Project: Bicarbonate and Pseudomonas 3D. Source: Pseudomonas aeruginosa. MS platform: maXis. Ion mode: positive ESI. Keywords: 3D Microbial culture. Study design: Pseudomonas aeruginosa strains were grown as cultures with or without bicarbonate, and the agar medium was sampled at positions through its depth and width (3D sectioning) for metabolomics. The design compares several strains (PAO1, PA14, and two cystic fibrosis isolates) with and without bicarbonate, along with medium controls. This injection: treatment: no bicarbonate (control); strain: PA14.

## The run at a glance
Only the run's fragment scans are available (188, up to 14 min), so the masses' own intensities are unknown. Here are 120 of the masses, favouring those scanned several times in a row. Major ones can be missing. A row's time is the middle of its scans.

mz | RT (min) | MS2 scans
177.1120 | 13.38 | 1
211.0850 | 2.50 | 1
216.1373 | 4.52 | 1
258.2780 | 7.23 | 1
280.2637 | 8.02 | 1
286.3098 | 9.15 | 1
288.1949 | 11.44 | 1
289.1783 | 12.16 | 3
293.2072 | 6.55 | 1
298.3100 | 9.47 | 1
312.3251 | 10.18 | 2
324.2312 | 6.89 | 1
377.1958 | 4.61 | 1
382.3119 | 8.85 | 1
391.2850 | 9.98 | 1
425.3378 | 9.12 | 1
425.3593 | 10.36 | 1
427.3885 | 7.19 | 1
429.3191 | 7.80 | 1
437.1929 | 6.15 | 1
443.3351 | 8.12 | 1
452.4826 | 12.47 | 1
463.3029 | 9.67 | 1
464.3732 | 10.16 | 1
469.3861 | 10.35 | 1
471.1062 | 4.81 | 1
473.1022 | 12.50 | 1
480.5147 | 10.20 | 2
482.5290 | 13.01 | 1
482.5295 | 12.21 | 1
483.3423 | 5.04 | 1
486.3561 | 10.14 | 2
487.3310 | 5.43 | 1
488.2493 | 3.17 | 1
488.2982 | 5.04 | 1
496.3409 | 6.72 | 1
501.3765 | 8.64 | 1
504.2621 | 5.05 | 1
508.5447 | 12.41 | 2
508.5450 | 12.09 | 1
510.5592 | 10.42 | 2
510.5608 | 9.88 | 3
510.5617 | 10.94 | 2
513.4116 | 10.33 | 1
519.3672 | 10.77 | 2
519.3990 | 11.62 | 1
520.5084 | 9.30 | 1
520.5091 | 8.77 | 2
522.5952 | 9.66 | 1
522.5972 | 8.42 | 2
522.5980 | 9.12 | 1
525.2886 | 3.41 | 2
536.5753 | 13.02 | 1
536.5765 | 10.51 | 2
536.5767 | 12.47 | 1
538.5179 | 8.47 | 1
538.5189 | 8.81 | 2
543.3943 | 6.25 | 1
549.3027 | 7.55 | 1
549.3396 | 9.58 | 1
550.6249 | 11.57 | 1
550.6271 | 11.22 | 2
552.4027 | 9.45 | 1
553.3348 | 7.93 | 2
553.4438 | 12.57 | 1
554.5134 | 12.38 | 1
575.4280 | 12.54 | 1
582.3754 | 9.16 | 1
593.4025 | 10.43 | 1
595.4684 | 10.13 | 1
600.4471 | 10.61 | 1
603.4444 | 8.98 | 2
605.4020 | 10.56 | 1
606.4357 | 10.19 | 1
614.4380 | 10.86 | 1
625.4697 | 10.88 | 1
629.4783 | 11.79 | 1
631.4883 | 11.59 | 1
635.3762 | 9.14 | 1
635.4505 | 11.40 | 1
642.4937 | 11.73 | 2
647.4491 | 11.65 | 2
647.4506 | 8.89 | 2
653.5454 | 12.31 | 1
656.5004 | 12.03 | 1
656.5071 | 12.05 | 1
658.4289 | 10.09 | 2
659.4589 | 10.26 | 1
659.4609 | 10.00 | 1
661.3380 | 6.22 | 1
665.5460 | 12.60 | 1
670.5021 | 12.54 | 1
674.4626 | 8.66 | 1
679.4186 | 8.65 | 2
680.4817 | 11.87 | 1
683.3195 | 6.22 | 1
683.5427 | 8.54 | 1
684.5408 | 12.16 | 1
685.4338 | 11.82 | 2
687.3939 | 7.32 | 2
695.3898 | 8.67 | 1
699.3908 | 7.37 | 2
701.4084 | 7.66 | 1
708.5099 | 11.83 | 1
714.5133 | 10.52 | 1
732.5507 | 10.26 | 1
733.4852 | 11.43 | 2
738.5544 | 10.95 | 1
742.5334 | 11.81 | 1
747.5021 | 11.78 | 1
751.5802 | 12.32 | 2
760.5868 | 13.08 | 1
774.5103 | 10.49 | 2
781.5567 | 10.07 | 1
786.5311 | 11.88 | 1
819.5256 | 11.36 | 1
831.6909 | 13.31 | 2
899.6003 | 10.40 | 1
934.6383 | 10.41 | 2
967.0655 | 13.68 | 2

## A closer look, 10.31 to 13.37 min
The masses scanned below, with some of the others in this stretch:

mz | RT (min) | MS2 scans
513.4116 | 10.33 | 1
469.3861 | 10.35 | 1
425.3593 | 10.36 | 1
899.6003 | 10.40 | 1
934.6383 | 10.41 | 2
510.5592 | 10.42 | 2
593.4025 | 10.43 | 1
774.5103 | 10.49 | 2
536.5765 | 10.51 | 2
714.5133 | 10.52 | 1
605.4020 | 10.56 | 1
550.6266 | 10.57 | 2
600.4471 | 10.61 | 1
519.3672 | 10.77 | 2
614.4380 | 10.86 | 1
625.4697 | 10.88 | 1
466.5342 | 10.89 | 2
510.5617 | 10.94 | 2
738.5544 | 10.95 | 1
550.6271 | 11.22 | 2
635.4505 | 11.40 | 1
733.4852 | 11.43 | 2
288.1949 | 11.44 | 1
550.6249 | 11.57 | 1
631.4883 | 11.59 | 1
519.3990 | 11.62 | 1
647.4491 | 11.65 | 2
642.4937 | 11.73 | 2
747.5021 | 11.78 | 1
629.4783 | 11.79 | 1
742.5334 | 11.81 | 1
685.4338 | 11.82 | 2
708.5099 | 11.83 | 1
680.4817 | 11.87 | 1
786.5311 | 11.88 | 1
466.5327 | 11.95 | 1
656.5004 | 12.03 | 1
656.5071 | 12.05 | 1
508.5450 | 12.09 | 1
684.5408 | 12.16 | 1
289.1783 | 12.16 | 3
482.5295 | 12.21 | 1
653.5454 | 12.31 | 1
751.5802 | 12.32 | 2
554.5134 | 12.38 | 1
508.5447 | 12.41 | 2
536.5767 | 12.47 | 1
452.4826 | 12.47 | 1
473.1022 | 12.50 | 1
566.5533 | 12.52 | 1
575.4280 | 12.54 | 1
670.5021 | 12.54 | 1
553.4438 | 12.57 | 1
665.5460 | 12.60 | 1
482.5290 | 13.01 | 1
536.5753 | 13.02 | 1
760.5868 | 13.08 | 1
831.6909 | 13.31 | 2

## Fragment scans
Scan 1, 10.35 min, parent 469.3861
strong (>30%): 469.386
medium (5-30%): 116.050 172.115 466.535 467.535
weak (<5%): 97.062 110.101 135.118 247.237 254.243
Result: By mass alone: 135.118 C10H15+, 116.050 C8H6N+. No confident formula. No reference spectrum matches.

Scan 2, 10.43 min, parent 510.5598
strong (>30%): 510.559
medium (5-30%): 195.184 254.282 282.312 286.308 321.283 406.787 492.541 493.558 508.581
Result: Ion formula probably C34H72NO+. A better scan would help confirm this.

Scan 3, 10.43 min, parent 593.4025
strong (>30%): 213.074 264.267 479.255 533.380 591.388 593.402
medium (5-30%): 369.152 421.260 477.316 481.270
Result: Ion formula probably C32H58NaO8+. This spectrum alone may not be enough to confirm it.

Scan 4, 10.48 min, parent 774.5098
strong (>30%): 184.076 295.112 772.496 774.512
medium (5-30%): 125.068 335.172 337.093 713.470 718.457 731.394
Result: No confident formula. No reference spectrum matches.

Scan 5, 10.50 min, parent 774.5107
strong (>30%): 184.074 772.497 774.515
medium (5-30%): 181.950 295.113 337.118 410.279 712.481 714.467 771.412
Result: PC 36:8, C44H72NO8P, [M+H]+; phosphatidylcholine by its class-specific fragments. Sum composition; the individual chains are not resolved.
Fragment ions: m/z 295.113 C22H15O+; m/z 337.118 C17H22O5P+

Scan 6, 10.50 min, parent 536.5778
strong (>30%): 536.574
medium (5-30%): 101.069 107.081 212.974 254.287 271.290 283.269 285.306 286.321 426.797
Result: Ion formula probably C36H74NO+. A better scan would help confirm this. Some main peaks are unassigned, so the spectrum may be mixed.

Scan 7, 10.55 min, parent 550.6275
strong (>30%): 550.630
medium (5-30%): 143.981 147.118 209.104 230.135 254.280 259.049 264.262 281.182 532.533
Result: Ion formula probably C38H80N+. A better scan would help confirm this. Some main peaks are unassigned, so the spectrum may be mixed.

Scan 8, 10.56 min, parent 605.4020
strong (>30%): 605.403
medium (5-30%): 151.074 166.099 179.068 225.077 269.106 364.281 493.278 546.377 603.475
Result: Likely formula C33H58O8 ([M+Na]+, ion C33H58NaO8+). This ion alone may not settle the call.
Fragment ions: m/z 151.074 C9H11O2+; m/z 166.099 C10H14O2+•; m/z 179.068 C8H12NaO3+; m/z 225.077 C11H13O5+; m/z 493.278 C25H42NaO8+; m/z 605.403 precursor

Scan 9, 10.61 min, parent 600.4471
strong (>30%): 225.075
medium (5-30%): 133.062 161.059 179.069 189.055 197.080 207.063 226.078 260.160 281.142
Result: Comes out with scan 8, and together they fit one molecule, C33H58O8, as [M+Na]+ there and [M+NH4]+ here. The ion is then C33H62NO8+.
Fragment ions: m/z 161.059 C10H9O2+; m/z 179.069 C10H11O3+; m/z 189.055 C11H9O3+; m/z 197.080 C10H13O4+; m/z 207.063 C11H11O4+; m/z 225.075 C11H13O5+; m/z 281.142 C18H19NO2+•

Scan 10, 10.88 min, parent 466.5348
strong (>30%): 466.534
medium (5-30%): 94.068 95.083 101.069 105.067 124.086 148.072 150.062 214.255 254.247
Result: Ion formula probably C32H68N+.

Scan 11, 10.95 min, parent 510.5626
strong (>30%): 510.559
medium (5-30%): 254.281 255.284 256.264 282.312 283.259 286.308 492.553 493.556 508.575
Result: Ion formula probably C34H72NO+. A better scan would help confirm this.

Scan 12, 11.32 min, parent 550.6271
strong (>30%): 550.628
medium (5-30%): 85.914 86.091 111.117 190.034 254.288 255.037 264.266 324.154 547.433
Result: Ion formula probably C38H80N+. A better scan would help confirm this.

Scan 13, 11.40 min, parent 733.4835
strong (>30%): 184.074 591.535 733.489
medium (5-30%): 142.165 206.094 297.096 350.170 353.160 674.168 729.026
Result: No confident formula. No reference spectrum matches.

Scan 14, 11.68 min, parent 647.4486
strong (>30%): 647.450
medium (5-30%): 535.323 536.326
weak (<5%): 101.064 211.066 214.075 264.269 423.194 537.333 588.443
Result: No confident formula. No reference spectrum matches.

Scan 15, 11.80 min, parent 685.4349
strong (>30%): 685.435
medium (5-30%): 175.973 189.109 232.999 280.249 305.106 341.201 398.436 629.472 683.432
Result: Ion formula C42H63NaO4P+; adduct and structure open. This ion alone may not settle the call.

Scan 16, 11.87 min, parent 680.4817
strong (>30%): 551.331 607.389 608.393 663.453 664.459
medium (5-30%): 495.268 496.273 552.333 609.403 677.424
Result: Tentatively Tris(2,4-di-tert-butylphenyl)phosphate, CC(C)(C)c1ccc(OP(=O)(Oc2ccc(C(C)(C)C)cc2C(C)(C)C)Oc2ccc(C(C)(C)C)cc2C(C)(C)C)c(C(C)(C)C)c1 or a related isomer (C42H63O4P, [M+NH4]+).
Candidates for C42H63O4P [M+NH4]+, with the chance of each: Tris(2,4-di-tert-butylphenyl)phosphate, CC(C)(C)c1ccc(OP(=O)(Oc2ccc(C(C)(C)C)cc2C(C)(C)C)Oc2ccc(C(C)(C)C)cc2C(C)(C)C)c(C(C)(C)C)c1, p=0.43; not listed, p=0.57
Fragment ions: m/z 495.268 C30H40O4P+; m/z 496.273 C30H41O4P+•; m/z 551.331 C34H48O4P+; m/z 607.389 C38H56O4P+ (C4H11N lost); m/z 609.403 C38H58O4P+ (C4H9N lost); m/z 663.453 C42H64O4P+ (NH3 lost); m/z 664.459 C42H65O4P+•

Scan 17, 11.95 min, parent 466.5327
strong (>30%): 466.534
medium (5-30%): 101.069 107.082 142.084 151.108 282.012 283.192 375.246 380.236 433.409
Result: Ion formula probably C32H68N+. A better scan would help confirm this.

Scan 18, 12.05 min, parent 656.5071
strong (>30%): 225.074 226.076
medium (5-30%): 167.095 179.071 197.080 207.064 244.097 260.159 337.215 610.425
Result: Likely formula C37H66O8 ([M+NH4]+, ion C37H70NO8+). A better scan would help confirm this.
Fragment ions: m/z 179.071 C10H11O3+; m/z 197.080 C10H13O4+; m/z 207.064 C11H11O4+; m/z 225.074 C11H13O5+; m/z 244.097 C14H14NO3+; m/z 337.215 C23H29O2+

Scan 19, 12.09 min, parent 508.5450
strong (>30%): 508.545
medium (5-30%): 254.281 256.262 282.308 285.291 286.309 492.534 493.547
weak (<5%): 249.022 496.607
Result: Ion formula probably C34H70NO+.

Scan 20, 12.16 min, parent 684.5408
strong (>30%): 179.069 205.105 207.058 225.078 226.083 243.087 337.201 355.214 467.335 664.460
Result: No confident formula. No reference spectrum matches.

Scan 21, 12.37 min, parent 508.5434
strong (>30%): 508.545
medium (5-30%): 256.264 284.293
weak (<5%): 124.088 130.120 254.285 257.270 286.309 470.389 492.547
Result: Ion formula probably C34H70NO+. A better scan would help confirm this.

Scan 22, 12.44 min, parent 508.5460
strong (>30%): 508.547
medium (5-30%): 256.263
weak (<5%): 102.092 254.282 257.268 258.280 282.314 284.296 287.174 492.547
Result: Ion formula probably C34H70NO+.

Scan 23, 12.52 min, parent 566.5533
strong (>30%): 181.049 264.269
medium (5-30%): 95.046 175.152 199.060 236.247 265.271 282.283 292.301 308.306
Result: Probably Cer 36:1;O2, C36H71NO3, as [M+H]+. Some main peaks are unassigned, so the spectrum may be mixed.

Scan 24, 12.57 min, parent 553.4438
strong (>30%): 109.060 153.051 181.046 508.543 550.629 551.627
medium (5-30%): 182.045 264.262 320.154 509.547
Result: Ion formula probably C33H61O6+. A better scan would help confirm this. Some main peaks are unassigned, so the spectrum may be mixed.

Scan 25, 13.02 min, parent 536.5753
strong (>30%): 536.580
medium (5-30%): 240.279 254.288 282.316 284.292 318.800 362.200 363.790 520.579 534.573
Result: Ion formula probably C36H74NO+.

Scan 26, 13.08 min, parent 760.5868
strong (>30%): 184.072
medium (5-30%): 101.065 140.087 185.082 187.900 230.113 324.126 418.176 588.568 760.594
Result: Ion formula C42H83NO8P+; adduct and structure open.

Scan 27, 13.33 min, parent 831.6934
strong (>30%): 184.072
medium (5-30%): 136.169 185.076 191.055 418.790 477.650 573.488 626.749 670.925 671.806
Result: Ion formula probably C47H96N2O7P+.
Fragment ions: m/z 184.072 C5H15NO4P+

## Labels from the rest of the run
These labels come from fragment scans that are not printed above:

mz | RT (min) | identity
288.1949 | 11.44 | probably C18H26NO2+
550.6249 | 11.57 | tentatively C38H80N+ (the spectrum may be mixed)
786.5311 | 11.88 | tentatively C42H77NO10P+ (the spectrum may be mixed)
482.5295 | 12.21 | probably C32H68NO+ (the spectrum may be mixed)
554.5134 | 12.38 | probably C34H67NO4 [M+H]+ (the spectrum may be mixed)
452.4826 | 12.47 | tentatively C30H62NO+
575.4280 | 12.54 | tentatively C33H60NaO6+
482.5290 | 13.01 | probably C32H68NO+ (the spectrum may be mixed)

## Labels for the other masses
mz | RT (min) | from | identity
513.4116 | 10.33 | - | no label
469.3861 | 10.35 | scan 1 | no label
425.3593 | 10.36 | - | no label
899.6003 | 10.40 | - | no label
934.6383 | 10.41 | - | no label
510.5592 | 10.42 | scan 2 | tentatively C34H72NO+
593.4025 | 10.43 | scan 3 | tentatively C32H58NaO8+
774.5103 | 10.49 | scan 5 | PC 36:8, C44H72NO8P [M+H]+
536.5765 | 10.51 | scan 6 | tentatively C36H74NO+ (the spectrum may be mixed)
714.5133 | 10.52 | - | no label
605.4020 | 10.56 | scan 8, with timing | probably [M+Na]+ of the molecule that gives 600.4471 (C33H58O8)
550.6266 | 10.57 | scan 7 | tentatively C38H80N+ (the spectrum may be mixed)
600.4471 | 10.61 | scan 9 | probably C33H58O8 [M+NH4]+
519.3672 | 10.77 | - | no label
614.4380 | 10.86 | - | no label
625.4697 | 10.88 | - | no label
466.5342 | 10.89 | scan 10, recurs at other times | tentatively C32H68N+ (perhaps background, or a peak's tail)
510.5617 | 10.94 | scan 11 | tentatively C34H72NO+
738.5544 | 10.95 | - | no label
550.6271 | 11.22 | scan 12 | tentatively C38H80N+
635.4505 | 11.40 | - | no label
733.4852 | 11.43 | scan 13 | no label
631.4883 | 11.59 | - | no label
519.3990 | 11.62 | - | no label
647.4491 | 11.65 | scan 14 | no label
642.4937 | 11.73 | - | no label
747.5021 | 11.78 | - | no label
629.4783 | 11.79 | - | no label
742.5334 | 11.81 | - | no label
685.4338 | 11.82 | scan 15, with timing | probably [M+Na]+ of the molecule that gives 680.4817 (tentatively Tris(2,4-di-tert-butylphenyl)phosphate or an isomer), usually a lab contaminant
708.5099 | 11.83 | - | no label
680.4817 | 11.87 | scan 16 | tentatively Tris(2,4-di-tert-butylphenyl)phosphate or an isomer, C42H63O4P [M+NH4]+, usually a lab contaminant
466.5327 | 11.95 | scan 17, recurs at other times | tentatively C32H68N+ (perhaps background, or a peak's tail)
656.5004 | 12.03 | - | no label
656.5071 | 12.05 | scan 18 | probably C37H66O8 [M+NH4]+
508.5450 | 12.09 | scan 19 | tentatively C34H70NO+
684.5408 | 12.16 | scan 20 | no label
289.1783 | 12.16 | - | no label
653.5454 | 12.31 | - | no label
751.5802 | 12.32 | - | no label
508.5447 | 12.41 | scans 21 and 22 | tentatively C34H70NO+
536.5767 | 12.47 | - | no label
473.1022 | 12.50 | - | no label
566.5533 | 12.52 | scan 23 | likely Cer 36:1;O2, C36H71NO3 [M+H]+ (the spectrum may be mixed)
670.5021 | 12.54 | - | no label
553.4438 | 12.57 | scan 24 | tentatively C33H61O6+ (the spectrum may be mixed)
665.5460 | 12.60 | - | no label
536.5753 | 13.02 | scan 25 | tentatively C36H74NO+
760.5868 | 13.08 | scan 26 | probably C42H83NO8P+
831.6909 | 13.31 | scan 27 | tentatively C47H96N2O7P+

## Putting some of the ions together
- At 10.61 min, 2 masses probably come from one molecule, C33H58O8: 600.4471 [M+NH4]+ and 605.4020 [M+Na]+.
- At 11.87 min, 2 masses probably come from one molecule, tentatively Tris(2,4-di-tert-butylphenyl)phosphate or an isomer (C42H63O4P), usually a lab contaminant: 680.4817 [M+NH4]+ and 685.4338 [M+Na]+.